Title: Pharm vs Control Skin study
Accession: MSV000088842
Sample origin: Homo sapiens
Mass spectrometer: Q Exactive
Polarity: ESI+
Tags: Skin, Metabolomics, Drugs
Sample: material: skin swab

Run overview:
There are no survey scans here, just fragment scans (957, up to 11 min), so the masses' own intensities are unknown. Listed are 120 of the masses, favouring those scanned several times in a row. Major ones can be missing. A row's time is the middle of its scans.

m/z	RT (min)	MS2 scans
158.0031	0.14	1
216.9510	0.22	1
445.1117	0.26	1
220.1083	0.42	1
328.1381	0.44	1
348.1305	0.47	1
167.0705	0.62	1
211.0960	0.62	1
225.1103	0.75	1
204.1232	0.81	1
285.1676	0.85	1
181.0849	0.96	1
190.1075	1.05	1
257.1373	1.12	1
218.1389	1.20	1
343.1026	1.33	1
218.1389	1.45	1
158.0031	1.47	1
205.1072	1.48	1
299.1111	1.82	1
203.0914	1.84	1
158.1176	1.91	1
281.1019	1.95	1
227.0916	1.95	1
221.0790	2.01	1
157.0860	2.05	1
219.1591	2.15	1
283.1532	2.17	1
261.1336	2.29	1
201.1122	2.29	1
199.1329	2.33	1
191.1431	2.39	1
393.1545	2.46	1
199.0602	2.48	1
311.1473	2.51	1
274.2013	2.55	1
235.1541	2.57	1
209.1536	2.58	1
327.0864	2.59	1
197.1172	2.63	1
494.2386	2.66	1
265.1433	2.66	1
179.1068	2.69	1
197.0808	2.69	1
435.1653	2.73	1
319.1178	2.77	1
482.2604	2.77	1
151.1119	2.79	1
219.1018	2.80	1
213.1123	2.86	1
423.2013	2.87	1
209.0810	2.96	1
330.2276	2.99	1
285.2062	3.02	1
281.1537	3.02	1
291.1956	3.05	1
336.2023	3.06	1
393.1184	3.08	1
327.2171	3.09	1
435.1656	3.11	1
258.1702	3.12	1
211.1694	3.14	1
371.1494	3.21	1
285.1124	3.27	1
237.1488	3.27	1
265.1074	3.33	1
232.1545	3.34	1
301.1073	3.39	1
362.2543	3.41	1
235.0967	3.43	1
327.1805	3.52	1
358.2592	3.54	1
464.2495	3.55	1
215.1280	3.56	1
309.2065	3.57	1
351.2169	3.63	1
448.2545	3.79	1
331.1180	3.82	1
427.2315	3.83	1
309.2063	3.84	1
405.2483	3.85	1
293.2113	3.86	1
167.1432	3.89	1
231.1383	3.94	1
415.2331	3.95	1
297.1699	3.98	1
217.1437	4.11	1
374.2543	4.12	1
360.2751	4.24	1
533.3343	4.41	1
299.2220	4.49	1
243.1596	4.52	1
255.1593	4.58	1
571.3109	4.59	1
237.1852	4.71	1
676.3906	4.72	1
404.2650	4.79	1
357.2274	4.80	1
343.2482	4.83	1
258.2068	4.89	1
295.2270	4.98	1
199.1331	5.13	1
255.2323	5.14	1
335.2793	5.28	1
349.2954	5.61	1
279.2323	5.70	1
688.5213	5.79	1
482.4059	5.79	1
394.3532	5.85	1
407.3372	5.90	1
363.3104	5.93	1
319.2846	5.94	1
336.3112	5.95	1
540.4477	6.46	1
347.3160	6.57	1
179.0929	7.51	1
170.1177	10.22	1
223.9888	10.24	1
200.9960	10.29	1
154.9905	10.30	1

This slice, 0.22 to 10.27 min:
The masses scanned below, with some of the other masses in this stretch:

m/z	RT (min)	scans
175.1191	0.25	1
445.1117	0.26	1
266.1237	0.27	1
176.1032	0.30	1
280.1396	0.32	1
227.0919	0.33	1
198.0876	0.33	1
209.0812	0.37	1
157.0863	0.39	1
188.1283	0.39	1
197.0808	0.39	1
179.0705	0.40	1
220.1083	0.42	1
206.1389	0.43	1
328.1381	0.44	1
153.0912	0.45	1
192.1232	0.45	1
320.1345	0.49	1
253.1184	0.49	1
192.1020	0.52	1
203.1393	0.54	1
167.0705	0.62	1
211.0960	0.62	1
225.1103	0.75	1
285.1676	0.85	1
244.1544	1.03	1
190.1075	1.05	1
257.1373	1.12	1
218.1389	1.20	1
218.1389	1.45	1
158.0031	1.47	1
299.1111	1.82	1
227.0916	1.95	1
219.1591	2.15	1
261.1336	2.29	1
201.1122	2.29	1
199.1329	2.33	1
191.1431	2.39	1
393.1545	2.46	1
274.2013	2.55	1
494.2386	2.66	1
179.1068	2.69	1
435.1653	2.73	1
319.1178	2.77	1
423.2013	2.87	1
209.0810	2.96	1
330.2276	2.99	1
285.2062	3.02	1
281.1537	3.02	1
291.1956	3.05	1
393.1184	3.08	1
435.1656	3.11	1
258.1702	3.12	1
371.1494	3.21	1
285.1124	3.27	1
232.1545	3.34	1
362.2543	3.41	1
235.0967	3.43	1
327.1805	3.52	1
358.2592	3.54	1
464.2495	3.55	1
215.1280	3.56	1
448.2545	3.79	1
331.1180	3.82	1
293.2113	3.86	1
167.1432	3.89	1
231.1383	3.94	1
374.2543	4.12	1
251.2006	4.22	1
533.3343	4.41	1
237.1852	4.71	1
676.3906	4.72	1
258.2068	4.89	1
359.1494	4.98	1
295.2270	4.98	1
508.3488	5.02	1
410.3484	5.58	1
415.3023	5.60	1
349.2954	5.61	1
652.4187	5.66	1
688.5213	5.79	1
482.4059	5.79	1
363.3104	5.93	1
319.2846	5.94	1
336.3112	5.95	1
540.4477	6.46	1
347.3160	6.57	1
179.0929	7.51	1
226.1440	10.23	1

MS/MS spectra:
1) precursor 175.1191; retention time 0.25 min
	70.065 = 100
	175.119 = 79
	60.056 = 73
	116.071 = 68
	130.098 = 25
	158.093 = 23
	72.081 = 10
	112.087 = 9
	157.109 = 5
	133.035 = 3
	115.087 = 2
Neutral formula C6H14N4O2 ([M+H]+); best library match Arginine, SMILES N=C(N)NCCCC(N)C(=O)O.
Annotated peaks: 70.065: C4H8N+; 72.081: C4H10N+; 112.087: C5H10N3+ (loss of CH5NO2); 115.087: C5H11N2O+ (loss of CH4N2O); 116.071: C5H10NO2+ from *CCCC(N)C(=O)O; 130.098: C5H12N3O+ (loss of CH3NO); 157.109: C6H13N4O+ (loss of H2O); 158.093: C6H12N3O2+ (loss of NH3); 175.119: C6H15N4O2+ precursor

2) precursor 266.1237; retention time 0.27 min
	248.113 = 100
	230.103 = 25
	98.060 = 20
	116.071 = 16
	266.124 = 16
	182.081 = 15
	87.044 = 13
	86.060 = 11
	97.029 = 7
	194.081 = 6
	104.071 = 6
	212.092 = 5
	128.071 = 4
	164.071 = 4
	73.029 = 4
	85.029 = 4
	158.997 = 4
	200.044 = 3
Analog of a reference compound (O=CC(NCC(O)CO)C(O)C(O)C(O)CO); mass difference +12.0000, +C. 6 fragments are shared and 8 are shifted. So [M+H]+ of C10H19NO7. Treat the relationship as a lead only.
Annotated peaks: 85.029: C4H5O2+; 86.060: C4H8NO+; 97.029: C5H5O2+; 98.060: C5H8NO+; 104.071: C4H10NO2+; 116.071: C5H10NO2+; 128.071: C6H10NO2+; 164.071: C9H10NO2+; 182.081: C9H12NO3+; 194.081: C10H12NO3+; 212.092: C10H14NO4+ (loss of 3 H2O); 230.103: C10H16NO5+ (loss of 2 H2O); 248.113: C10H18NO6+ (loss of H2O); 266.124: C10H20NO7+ precursor

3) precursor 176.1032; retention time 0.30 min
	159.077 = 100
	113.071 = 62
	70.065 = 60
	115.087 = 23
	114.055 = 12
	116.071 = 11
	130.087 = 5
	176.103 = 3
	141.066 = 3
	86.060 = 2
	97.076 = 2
[M+H]+, C6H13N3O3, NC(=O)NCCCC(N)C(=O)O, Citrulline [level 2]. (Organic acids and derivatives / Carboxylic acids and derivatives).
Annotated peaks: 70.065: C4H8N+; 86.060: C4H8NO+ (loss of C2H6N2O2); 97.076: C5H9N2+ (loss of CH5NO3); 113.071: C5H9N2O+ (loss of CH5NO2); 114.055: C5H8NO2+ (loss of CH6N2O); 115.087: C5H11N2O+ (loss of CH3NO2); 116.071: C5H10NO2+ from *CCCC(N)C(=O)O; 141.066: C6H9N2O2+ (loss of H2O + NH3); 159.077: C6H11N2O3+ (loss of NH3); 176.103: C6H14N3O3+ precursor

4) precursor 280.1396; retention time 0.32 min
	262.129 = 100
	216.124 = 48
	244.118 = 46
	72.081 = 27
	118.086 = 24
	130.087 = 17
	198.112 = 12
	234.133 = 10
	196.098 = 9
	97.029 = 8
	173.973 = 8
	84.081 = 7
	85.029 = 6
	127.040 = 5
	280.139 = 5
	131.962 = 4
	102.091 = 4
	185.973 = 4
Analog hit: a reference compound | CC(C)(C)C(N)C(=O)OCC(=O)C(O)C(O)C(O)CO | [M+H]+ | delta -14.0157 | -CH2. (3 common, 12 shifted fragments) Ion C11H22NO7+, neutral C11H21NO7. The formula is firmer than the structure.
Annotated peaks: 72.081: C4H10N+; 84.081: C5H10N+; 85.029: C4H5O2+; 97.029: C5H5O2+; 102.091: C5H12NO+; 118.086: C5H12NO2+; 130.087: C6H12NO2+; 196.098: C10H14NO3+; 198.112: C10H16NO3+; 216.124: C10H18NO4+ (loss of CH2O2 + H2O); 234.133: C10H20NO5+ (loss of CH2O2); 244.118: C11H18NO5+ (loss of 2 H2O); 262.129: C11H20NO6+ (loss of H2O); 280.139: C11H22NO7+ precursor

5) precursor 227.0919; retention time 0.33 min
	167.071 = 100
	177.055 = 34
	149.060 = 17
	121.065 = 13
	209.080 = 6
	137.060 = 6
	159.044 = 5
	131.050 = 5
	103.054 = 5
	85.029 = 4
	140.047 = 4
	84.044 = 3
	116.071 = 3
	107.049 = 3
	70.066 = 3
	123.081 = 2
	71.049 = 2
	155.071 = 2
Ion C11H15O5+, likely [M+H]+ of C11H14O5; structure open. Estimated probability 0.97.
Annotated peaks: 85.029: C4H5O2+; 103.054: C8H7+; 121.065: C8H9O+; 131.050: C9H7O+; 137.060: C8H9O2+ (loss of C3H6O3); 149.060: C9H9O2+ (loss of C2H6O3); 159.044: C10H7O2+; 167.071: C9H11O3+ (loss of C2H4O2); 177.055: C10H9O3+

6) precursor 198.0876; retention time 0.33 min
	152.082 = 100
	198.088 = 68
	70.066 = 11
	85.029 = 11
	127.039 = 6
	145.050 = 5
Ion C8H12N3O3+, likely [M+H]+ of C8H11N3O3; structure open. Estimated probability 0.99. Likely class: Carboxylic acids and derivatives.
Annotated peaks: 70.066: C4H8N+; 85.029: C4H5O2+; 127.039: C6H7O3+ (loss of C2H5N3); 152.082: C7H10N3O+ (loss of CH2O2); 198.088: C8H12N3O3+ precursor
Ranked candidates for C8H11N3O3 [M+H]+: N-Acetylhistidine, CC(=O)NC(Cc1cnc[nH]1)C(=O)O (0.46); something else (0.54)

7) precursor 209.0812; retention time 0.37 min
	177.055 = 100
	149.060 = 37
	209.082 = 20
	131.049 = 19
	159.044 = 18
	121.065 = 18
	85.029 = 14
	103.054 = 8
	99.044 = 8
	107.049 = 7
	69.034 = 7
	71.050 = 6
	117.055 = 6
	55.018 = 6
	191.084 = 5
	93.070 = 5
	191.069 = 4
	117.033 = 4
Elutes with scan 5, and the two masses fit one molecule, C11H14O5, as [M+H]+ there and [M+H-H2O]+ here. So this ion is probably C11H13O4+.
Annotated peaks: 55.018: C3H3O+; 69.034: C4H5O+; 71.050: C4H7O+; 85.029: C4H5O2+; 93.070: C7H9+; 99.044: C5H7O2+; 103.054: C8H7+; 107.049: C7H7O+; 117.033: C8H5O+ (loss of C3H8O3); 117.055: C5H9O3+ (loss of C6H4O); 121.065: C8H9O+ (loss of C3H4O3); 131.049: C9H7O+ (loss of C2H6O3); 149.060: C9H9O2+ (loss of C2H4O2); 159.044: C10H7O2+; 177.055: C10H9O3+ (loss of CH4O); 209.082: C11H13O4+ precursor

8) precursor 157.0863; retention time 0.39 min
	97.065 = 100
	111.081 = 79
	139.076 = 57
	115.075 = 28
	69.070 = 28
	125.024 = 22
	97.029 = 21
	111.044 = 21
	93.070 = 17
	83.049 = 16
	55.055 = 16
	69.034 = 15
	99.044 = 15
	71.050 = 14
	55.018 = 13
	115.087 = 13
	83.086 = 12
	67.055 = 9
Composition C8H13O3+; not identified further. Estimated probability 1.00.
Annotated peaks: 55.018: C3H3O+; 55.055: C4H7+; 67.055: C5H7+ (loss of C3H6O3); 69.034: C4H5O+ (loss of C4H8O2); 69.070: C5H9+ (loss of C3H4O3); 71.050: C4H7O+ (loss of C4H6O2); 83.049: C5H7O+ (loss of C3H6O2); 83.086: C6H11+ (loss of C2H2O3); 93.070: C7H9+ (loss of CH2O2 + H2O); 97.029: C5H5O2+ (loss of C3H8O); 97.065: C6H9O+ (loss of C2H4O2); 99.044: C5H7O2+ (loss of C3H6O); 111.044: C6H7O2+ (loss of C2H6O); 111.081: C7H11O+ (loss of CH2O2); 115.075: C6H11O2+ (loss of C2H2O); 139.076: C8H11O2+ (loss of H2O)

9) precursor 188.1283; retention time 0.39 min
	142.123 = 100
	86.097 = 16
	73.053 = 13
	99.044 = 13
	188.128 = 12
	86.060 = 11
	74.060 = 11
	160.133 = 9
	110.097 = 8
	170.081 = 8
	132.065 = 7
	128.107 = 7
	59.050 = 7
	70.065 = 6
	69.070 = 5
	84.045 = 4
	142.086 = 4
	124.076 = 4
Composition C9H18NO3+; not identified further. Estimated probability 0.99. Likely class: Carboxylic acids and derivatives.
Annotated peaks: 59.050: C3H7O+; 69.070: C5H9+; 70.065: C4H8N+; 74.060: C3H8NO+; 84.045: C4H6NO+; 86.060: C4H8NO+; 86.097: C5H12N+; 99.044: C5H7O2+ (loss of C4H11NO); 110.097: C7H12N+ (loss of C2H6O3); 124.076: C7H10NO+; 128.107: C7H14NO+ (loss of C2H4O2); 132.065: C5H10NO3+ (loss of C4H8); 142.086: C7H12NO2+ (loss of C2H6O); 142.123: C8H16NO+ (loss of CH2O2); 160.133: C8H18NO2+ (loss of CO); 188.128: C9H18NO3+ precursor

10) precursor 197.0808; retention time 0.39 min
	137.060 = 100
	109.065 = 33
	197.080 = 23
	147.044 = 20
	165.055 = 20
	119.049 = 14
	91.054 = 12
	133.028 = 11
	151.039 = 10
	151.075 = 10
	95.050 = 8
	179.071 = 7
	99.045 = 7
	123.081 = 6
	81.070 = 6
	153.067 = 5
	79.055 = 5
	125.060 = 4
Composition C10H13O4+; not identified further. Estimated probability 1.00.
Annotated peaks: 79.055: C6H7+; 81.070: C6H9+; 91.054: C7H7+; 95.050: C6H7O+; 99.045: C5H7O2+ (loss of C5H6O2); 109.065: C7H9O+ (loss of C3H4O3); 119.049: C8H7O+ (loss of C2H6O3); 133.028: C8H5O2+; 137.060: C8H9O2+ (loss of C2H4O2); 147.044: C9H7O2+; 151.039: C8H7O3+ (loss of C2H6O); 151.075: C9H11O2+ (loss of CH2O2); 165.055: C9H9O3+ (loss of CH4O); 179.071: C10H11O3+ (loss of H2O); 197.080: C10H13O4+ precursor

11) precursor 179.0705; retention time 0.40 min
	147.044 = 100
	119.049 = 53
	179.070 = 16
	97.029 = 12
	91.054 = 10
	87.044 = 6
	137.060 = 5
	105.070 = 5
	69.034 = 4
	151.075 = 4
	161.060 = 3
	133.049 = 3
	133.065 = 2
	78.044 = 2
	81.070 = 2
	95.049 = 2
Composition C10H11O3+; not identified further. Estimated probability 1.00.
Annotated peaks: 69.034: C4H5O+; 87.044: C4H7O2+ (loss of C6H4O); 91.054: C7H7+ (loss of C3H4O3); 97.029: C5H5O2+ (loss of C5H6O); 105.070: C8H9+ (loss of C2H2O3); 119.049: C8H7O+ (loss of C2H4O2); 137.060: C8H9O2+ (loss of C2H2O); 147.044: C9H7O2+ (loss of CH4O); 179.070: C10H11O3+ precursor

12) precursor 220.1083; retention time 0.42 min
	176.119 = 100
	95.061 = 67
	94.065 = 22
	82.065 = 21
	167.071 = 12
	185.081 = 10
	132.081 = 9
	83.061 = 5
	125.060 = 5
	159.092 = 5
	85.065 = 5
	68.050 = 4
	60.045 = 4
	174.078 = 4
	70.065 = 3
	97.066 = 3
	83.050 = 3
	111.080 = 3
Ion C11H14N3O2+, likely [M+H]+ of C11H13N3O2; structure open. Estimated probability 0.93.
Annotated peaks: 60.045: C2H6NO+; 68.050: C4H6N+; 82.065: C5H8N+; 83.061: C4H7N2+; 85.065: C5H9O+; 94.065: C6H8N+; 95.061: C5H7N2+; 125.060: C7H9O2+ (loss of C4H5N3); 132.081: C9H10N+ (loss of C2H4N2O2); 159.092: C10H11N2+ (loss of CH3NO2); 176.119: C10H14N3+ (loss of CO2)

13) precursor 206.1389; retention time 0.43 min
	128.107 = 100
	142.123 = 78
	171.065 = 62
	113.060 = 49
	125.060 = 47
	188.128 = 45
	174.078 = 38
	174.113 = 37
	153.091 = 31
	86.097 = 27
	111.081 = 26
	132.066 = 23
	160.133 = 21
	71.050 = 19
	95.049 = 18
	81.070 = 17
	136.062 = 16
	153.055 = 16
Ion C9H20NO4+, likely [M+H]+ of C9H19NO4; structure open. Estimated probability 0.92.
Annotated peaks: 71.050: C4H7O+; 81.070: C6H9+; 86.097: C5H12N+; 95.049: C6H7O+; 111.081: C7H11O+; 113.060: C6H9O2+; 125.060: C7H9O2+; 128.107: C7H14NO+ (loss of C2H6O3); 132.066: C5H10NO3+ (loss of C4H10O); 142.123: C8H16NO+ (loss of CH2O2 + H2O); 153.091: C9H13O2+ (loss of 2 H2O + NH3); 160.133: C8H18NO2+ (loss of CH2O2); 174.113: C8H16NO3+ (loss of CH4O); 188.128: C9H18NO3+ (loss of H2O)
Ranked candidates for C9H19NO4 [M+H]+: CC(C)CC(NC(C)C(O)O)C(=O)O (0.08); CCC(C)C(NC(C)C(O)O)C(=O)O (0.06); something else (0.86)

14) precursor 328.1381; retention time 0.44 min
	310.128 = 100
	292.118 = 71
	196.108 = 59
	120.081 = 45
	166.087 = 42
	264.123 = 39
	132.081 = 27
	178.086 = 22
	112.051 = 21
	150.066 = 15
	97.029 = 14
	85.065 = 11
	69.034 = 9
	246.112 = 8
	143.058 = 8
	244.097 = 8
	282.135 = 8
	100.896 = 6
Mass differences fit H2O to 310.128, 2 H2O to 292.118. Small ions: 166.087 C9H12NO2+, 132.081 C9H10N+, 120.081 C8H10N+, 112.051 C4H6N3O+, 97.029 C5H5O2+, 85.065 C5H9O+, 69.034 C4H5O+. Tentative formulas, best first: C14H19N5NaO3+ 0.15. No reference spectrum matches.

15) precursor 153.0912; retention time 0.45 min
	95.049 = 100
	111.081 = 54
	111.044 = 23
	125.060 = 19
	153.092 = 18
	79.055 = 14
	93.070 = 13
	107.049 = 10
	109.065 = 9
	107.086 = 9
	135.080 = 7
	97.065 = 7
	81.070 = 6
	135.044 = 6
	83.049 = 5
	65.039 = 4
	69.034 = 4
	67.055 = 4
Composition C9H13O2+; not identified further. Estimated probability 1.00.
Annotated peaks: 79.055: C6H7+ (loss of C3H6O2); 81.070: C6H9+ (loss of C3H4O2); 83.049: C5H7O+ (loss of C4H6O); 93.070: C7H9+ (loss of C2H4O2); 95.049: C6H7O+ (loss of C3H6O); 97.065: C6H9O+ (loss of C3H4O); 107.049: C7H7O+ (loss of C2H6O); 107.086: C8H11+ (loss of CH2O2); 109.065: C7H9O+ (loss of C2H4O); 111.044: C6H7O2+ (loss of C3H6); 111.081: C7H11O+ (loss of C2H2O); 125.060: C7H9O2+ (loss of C2H4); 135.080: C9H11O+ (loss of H2O); 153.092: C9H13O2+ precursor

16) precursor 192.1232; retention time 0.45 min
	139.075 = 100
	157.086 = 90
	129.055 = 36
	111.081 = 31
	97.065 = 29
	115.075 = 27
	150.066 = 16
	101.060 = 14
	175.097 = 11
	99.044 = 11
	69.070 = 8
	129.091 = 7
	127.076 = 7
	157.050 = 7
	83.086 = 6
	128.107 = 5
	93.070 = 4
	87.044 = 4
Ion C8H18NO4+, likely [M+NH4]+ of C8H14O4; structure open. Estimated probability 0.99.
Annotated peaks: 69.070: C5H9+; 83.086: C6H11+; 93.070: C7H9+; 97.065: C6H9O+; 99.044: C5H7O2+; 101.060: C5H9O2+ (loss of C3H9NO2); 111.081: C7H11O+; 115.075: C6H11O2+ (loss of C2H7NO2); 127.076: C7H11O2+; 129.055: C6H9O3+; 129.091: C7H13O2+ (loss of CH5NO2); 139.075: C8H11O2+ (loss of 2 H2O + NH3); 157.086: C8H13O3+ (loss of H2O + NH3); 175.097: C8H15O4+ (loss of NH3)
Ranked candidates for C8H14O4 [M+NH4]+: Suberic acid, O=C(O)CCCCCCC(=O)O (0.36); something else (0.64)

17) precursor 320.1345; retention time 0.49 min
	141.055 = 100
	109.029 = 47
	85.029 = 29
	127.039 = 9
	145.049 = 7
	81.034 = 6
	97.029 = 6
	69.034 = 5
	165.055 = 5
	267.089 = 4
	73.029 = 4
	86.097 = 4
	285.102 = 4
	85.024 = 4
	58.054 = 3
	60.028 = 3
Composition C13H22NO8+; not identified further. Estimated probability 1.00. Likely class: Organooxygen compounds.
Annotated peaks: 69.034: C4H5O+; 73.029: C3H5O2+; 81.034: C5H5O+; 85.029: C4H5O2+; 97.029: C5H5O2+; 109.029: C6H5O2+; 127.039: C6H7O3+; 141.055: C7H9O3+; 145.049: C6H9O4+; 165.055: C9H9O3+

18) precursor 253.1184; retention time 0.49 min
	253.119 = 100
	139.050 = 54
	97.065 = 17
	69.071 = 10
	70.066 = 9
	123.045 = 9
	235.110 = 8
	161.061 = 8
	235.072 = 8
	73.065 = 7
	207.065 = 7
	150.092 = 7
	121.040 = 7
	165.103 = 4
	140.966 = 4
Ion C12H17N2O4+, likely [M+H]+ of C12H16N2O4; structure open. Estimated probability 0.98.
Annotated peaks: 69.071: C5H9+; 70.066: C4H8N+; 73.065: C4H9O+; 97.065: C6H9O+; 121.040: C6H5N2O+; 123.045: C7H7O2+; 139.050: C6H7N2O2+; 150.092: C9H12NO+; 161.061: C10H9O2+ (loss of C2H8N2O2); 165.103: C9H13N2O+ (loss of C3H4O3); 207.065: C11H11O4+ (loss of CH6N2); 253.119: C12H17N2O4+ precursor

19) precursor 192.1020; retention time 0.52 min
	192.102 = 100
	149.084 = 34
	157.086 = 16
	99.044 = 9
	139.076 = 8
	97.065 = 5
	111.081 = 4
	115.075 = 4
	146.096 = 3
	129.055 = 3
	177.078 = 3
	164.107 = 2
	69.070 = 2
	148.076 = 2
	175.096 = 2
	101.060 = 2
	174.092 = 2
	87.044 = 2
Composition C11H14NO2+; not identified further. Estimated probability 0.98.
Annotated peaks: 69.070: C5H9+; 87.044: C4H7O2+; 97.065: C6H9O+ (loss of C5H5NO); 99.044: C5H7O2+ (loss of C6H7N); 101.060: C5H9O2+ (loss of C6H5N); 111.081: C7H11O+ (loss of C4H3NO); 115.075: C6H11O2+ (loss of C5H3N); 139.076: C8H11O2+ (loss of C3H3N); 146.096: C10H12N+ (loss of CH2O2); 148.076: C9H10NO+ (loss of C2H4O); 149.084: C9H11NO+•; 164.107: C10H14NO+ (loss of CO); 174.092: C11H12NO+ (loss of H2O); 192.102: C11H14NO2+ precursor

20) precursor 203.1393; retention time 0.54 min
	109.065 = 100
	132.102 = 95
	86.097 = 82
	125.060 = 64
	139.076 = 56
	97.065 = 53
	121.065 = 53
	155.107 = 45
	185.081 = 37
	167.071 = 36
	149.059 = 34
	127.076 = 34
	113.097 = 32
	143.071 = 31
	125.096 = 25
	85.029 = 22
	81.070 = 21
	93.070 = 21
Ion C9H19N2O3+, likely [M+H]+ of C9H18N2O3; structure open. Estimated probability 0.99.
Annotated peaks: 81.070: C6H9+; 85.029: C4H5O2+; 86.097: C5H12N+; 93.070: C7H9+; 97.065: C6H9O+; 109.065: C7H9O+; 113.097: C7H13O+ (loss of C2H6N2O2); 121.065: C8H9O+; 125.060: C7H9O2+; 125.096: C8H13O+ (loss of CH6N2O2); 127.076: C7H11O2+ (loss of C2H8N2O); 132.102: C6H14NO2+ (loss of C3H5NO); 139.076: C8H11O2+; 143.071: C7H11O3+ (loss of C2H8N2)

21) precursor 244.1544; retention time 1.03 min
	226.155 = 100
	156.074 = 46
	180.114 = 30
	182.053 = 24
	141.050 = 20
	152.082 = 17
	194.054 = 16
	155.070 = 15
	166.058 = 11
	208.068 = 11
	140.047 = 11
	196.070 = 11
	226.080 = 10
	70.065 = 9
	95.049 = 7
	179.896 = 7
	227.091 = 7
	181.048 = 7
Ion formula probably C12H22NO4+. This spectrum alone may not be enough to confirm it. Some main peaks are unassigned, so the spectrum may be mixed.

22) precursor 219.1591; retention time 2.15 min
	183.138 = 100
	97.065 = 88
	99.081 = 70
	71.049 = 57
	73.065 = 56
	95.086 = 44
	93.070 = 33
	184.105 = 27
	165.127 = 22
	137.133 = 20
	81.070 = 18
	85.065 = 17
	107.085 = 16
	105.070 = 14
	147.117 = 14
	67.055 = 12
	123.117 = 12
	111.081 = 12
Ion C11H23O4+, likely [M+H]+ of C11H22O4; structure open. Estimated probability 0.90.
Annotated peaks: 67.055: C5H7+; 71.049: C4H7O+; 73.065: C4H9O+; 81.070: C6H9+; 85.065: C5H9O+; 93.070: C7H9+; 95.086: C7H11+; 97.065: C6H9O+; 99.081: C6H11O+; 105.070: C8H9+; 107.085: C8H11+; 111.081: C7H11O+; 123.117: C9H15+; 137.133: C10H17+; 147.117: C11H15+; 165.127: C11H17O+ (loss of 3 H2O); 183.138: C11H19O2+ (loss of 2 H2O)

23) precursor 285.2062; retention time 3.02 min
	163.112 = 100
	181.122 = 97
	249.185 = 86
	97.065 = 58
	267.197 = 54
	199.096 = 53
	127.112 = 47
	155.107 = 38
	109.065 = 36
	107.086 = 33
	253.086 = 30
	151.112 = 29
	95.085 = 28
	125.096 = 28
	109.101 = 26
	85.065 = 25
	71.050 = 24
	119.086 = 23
Mass differences fit 2 H2O to 249.185. Small ions: 155.107 C9H15O2+, 151.112 C10H15O+, 127.112 C8H15O+, 125.096 C8H13O+, 109.101 C8H13+, 109.065 C7H9O+, 107.086 C8H11+, 97.065 C6H9O+, 95.085 C7H11+, 85.065 C5H9O+. Formula: undetermined. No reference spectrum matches.

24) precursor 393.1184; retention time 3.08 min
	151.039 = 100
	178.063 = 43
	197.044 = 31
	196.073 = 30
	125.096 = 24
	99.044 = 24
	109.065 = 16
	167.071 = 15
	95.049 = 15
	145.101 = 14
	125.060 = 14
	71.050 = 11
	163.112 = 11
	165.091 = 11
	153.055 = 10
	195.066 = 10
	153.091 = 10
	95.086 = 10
Ion C19H21O9+, likely [M+H]+ of C19H20O9; structure open. Estimated probability 0.74.
Annotated peaks: 71.050: C4H7O+; 95.049: C6H7O+; 95.086: C7H11+; 99.044: C5H7O2+; 109.065: C7H9O+; 125.060: C7H9O2+; 125.096: C8H13O+; 145.101: C11H13+; 151.039: C8H7O3+; 153.055: C8H9O3+; 153.091: C9H13O2+; 163.112: C11H15O+; 165.091: C10H13O2+; 167.071: C9H11O3+; 178.063: C10H10O3+•; 195.066: C10H11O4+; 196.073: C10H12O4+•; 197.044: C9H9O5+

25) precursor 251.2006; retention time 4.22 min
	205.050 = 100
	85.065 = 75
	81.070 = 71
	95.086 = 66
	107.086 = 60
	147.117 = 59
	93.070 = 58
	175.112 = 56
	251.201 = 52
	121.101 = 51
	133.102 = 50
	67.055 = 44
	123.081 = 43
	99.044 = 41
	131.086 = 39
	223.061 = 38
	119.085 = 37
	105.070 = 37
Composition C16H27O2+; not identified further. Estimated probability 0.99.
Annotated peaks: 67.055: C5H7+; 81.070: C6H9+; 85.065: C5H9O+; 93.070: C7H9+; 95.086: C7H11+; 99.044: C5H7O2+; 105.070: C8H9+; 107.086: C8H11+; 119.085: C9H11+; 121.101: C9H13+; 131.086: C10H11+; 133.102: C10H13+; 147.117: C11H15+; 251.201: C16H27O2+ precursor

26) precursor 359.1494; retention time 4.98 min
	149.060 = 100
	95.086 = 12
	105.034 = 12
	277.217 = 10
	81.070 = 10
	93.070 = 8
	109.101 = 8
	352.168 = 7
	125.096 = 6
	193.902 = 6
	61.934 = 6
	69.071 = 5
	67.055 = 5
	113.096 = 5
Tentatively Triethylene glycol dibenzoate, O=C(OCCOCCOCCOC(=O)c1ccccc1)c1ccccc1 (C20H22O6, [M+H]+). Estimated probability 0.58.
Annotated peaks: 67.055: C5H7+; 69.071: C5H9+; 81.070: C6H9+; 93.070: C7H9+; 95.086: C7H11+; 105.034: C7H5O+; 109.101: C8H13+; 113.096: C7H13O+; 125.096: C8H13O+; 149.060: C9H9O2+
Ranked candidates for C20H22O6 [M+H]+: Triethylene glycol dibenzoate, O=C(OCCOCCOCCOC(=O)c1ccccc1)c1ccccc1 (0.58); something else (0.42)

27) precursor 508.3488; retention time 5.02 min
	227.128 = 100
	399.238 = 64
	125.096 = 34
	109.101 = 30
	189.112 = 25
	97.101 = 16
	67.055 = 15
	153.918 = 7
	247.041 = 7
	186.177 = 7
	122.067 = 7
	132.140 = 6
Ion formula probably C25H50NO9+. Estimated probability 0.62.
Annotated peaks: 67.055: C5H7+; 97.101: C7H13+; 109.101: C8H13+; 125.096: C8H13O+; 189.112: C9H17O4+; 227.128: C12H19O4+

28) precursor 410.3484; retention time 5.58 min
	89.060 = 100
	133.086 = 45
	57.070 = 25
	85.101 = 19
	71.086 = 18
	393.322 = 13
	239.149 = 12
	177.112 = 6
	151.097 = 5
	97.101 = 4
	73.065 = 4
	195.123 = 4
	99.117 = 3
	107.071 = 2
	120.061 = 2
[M+NH4]+ of C21H44O6; a weak lead is 2-[2-[2-[2-(2-undecoxyethoxy)ethoxy]ethoxy]ethoxy]ethanol, CCCCCCCCCCCOCCOCCOCCOCCOCCO or something close to it. Estimated probability 0.58. Likely class: Organooxygen compounds.
Annotated peaks: 57.070: C4H9+; 71.086: C5H11+; 85.101: C6H13+; 151.097: C6H15O4+; 239.149: C10H23O6+; 393.322: C21H45O6+ (loss of NH3)

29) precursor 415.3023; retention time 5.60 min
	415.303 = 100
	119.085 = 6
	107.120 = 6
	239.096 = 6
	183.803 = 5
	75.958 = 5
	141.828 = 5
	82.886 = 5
Elutes with scan 28, and the two masses fit one molecule, C21H44O6, as [M+NH4]+ there and [M+Na]+ here. That would make the ion C21H44NaO6+.

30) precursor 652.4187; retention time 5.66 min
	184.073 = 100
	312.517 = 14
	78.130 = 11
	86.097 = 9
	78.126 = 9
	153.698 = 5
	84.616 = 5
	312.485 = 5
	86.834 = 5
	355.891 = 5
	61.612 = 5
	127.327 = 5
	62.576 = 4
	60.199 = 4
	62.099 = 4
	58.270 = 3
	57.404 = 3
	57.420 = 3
Ion formula probably C32H63NO10P+. Estimated probability 0.85. Likely class: Glycerophospholipids.
Annotated peaks: 86.097: C5H12N+; 184.073: C5H15NO4P+

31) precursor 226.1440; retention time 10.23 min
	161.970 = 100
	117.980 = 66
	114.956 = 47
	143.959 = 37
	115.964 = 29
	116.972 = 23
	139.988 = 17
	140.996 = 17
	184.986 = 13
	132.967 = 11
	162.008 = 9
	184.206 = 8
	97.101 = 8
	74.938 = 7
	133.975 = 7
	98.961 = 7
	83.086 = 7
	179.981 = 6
Reads as inorganic or metal-containing ion. Estimated probability 0.80.

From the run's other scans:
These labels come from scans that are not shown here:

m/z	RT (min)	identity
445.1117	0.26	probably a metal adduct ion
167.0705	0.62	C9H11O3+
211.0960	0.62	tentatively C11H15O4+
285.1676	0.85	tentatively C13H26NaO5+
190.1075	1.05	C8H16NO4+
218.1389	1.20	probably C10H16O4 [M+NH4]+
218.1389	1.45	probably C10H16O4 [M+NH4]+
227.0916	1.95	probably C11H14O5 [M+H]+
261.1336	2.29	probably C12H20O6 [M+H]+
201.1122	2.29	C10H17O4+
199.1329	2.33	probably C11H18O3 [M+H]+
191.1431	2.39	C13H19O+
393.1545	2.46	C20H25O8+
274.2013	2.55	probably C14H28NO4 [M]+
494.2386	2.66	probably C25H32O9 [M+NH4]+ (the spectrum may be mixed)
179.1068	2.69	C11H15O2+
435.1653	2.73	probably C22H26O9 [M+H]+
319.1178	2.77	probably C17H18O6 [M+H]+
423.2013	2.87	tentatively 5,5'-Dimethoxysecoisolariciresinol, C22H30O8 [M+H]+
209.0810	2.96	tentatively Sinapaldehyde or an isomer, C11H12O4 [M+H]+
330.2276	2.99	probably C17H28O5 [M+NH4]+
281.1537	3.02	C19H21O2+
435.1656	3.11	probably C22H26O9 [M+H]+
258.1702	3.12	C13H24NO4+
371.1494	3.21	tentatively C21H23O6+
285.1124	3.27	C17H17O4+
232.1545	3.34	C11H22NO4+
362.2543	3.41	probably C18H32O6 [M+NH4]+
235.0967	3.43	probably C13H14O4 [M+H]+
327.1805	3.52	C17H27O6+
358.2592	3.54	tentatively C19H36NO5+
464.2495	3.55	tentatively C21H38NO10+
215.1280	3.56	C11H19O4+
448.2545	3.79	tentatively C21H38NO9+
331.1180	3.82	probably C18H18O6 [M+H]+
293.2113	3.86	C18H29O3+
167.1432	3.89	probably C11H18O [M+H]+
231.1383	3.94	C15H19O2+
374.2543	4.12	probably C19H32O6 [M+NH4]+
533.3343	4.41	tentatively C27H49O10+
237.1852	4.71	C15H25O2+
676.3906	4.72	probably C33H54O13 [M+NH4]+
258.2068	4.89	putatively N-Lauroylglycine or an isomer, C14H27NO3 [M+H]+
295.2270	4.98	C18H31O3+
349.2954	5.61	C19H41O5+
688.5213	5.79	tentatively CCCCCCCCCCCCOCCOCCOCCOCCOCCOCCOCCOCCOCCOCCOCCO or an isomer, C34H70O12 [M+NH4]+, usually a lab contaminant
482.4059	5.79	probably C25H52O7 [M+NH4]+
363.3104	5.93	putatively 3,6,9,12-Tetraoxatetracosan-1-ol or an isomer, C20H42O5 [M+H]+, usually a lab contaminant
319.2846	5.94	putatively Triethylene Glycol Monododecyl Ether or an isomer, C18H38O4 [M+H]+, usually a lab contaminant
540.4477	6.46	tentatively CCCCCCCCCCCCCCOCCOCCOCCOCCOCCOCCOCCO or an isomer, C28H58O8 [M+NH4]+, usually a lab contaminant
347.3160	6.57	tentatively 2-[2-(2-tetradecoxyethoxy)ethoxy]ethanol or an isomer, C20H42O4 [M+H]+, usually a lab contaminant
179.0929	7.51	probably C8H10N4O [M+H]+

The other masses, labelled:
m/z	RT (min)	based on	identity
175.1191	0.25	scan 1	putatively Arginine, C6H14N4O2 [M+H]+
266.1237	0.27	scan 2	probably C10H19NO7 [M+H]+
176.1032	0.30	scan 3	putatively Citrulline, C6H13N3O3 [M+H]+
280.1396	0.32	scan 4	probably C11H21NO7 [M+H]+
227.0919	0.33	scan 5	probably C11H14O5 [M+H]+
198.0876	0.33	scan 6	probably C8H11N3O3 [M+H]+
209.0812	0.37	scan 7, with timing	probably [M+H-H2O]+ of the molecule that gives 227.0919 (C11H14O5)
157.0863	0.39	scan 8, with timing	probably [M+H-H2O]+ of the molecule that gives 192.1232 (C8H14O4)
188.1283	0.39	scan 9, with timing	probably [M+H-H2O]+ of the molecule that gives 206.1389 (C9H19NO4)
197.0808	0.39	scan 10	C10H13O4+
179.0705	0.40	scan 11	C10H11O3+
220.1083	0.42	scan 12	probably C11H13N3O2 [M+H]+
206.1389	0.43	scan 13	probably C9H19NO4 [M+H]+
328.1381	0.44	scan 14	unknown
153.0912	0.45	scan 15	C9H13O2+
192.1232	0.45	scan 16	probably C8H14O4 [M+NH4]+
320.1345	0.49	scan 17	C13H22NO8+
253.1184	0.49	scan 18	probably C12H16N2O4 [M+H]+
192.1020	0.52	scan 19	C11H14NO2+
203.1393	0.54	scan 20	probably C9H18N2O3 [M+H]+
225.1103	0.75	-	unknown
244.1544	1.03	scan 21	tentatively C12H22NO4+ (the spectrum may be mixed)
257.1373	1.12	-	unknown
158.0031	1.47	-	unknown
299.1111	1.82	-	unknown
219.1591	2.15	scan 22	probably C11H22O4 [M+H]+
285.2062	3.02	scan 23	unknown
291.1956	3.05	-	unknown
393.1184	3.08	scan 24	probably C19H20O9 [M+H]+
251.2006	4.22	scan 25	C16H27O2+
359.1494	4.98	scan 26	tentatively Triethylene glycol dibenzoate, C20H22O6 [M+H]+, usually a lab contaminant
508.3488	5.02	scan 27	tentatively C25H50NO9+
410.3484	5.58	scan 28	tentatively 2-[2-[2-[2-(2-undecoxyethoxy)ethoxy]ethoxy]ethoxy]ethanol or an isomer, C21H44O6 [M+NH4]+, usually a lab contaminant
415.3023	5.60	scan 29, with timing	probably [M+Na]+ of the molecule that gives 410.3484 (C21H44O6), usually a lab contaminant
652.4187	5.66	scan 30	tentatively C32H63NO10P+
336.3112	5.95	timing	probably [M+NH4]+ of the molecule that gives 319.2846 (putatively Triethylene Glycol Monododecyl Ether or an isomer), usually a lab contaminant
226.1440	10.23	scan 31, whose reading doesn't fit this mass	unknown

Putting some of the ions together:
- At 0.33 min, 2 masses probably come from one molecule, C11H14O5: 227.0919 [M+H]+ and 209.0812 [M+H-H2O]+.
- At 0.43 min, 2 masses probably come from one molecule, C9H19NO4: 206.1389 [M+H]+ and 188.1283 [M+H-H2O]+.
- At 0.45 min, 2 masses probably come from one molecule, C8H14O4: 192.1232 [M+NH4]+ and 157.0863 [M+H-H2O]+.
- At 5.58 min, 2 masses probably come from one molecule, tentatively 2-[2-[2-[2-(2-undecoxyethoxy)ethoxy]ethoxy]ethoxy]ethanol or an isomer (C21H44O6), usually a lab contaminant: 410.3484 [M+NH4]+ and 415.3023 [M+Na]+.
- At 5.94 min, 2 masses probably come from one molecule, putatively Triethylene Glycol Monododecyl Ether or an isomer (C18H38O4), usually a lab contaminant: 319.2846 [M+H]+ and 336.3112 [M+NH4]+.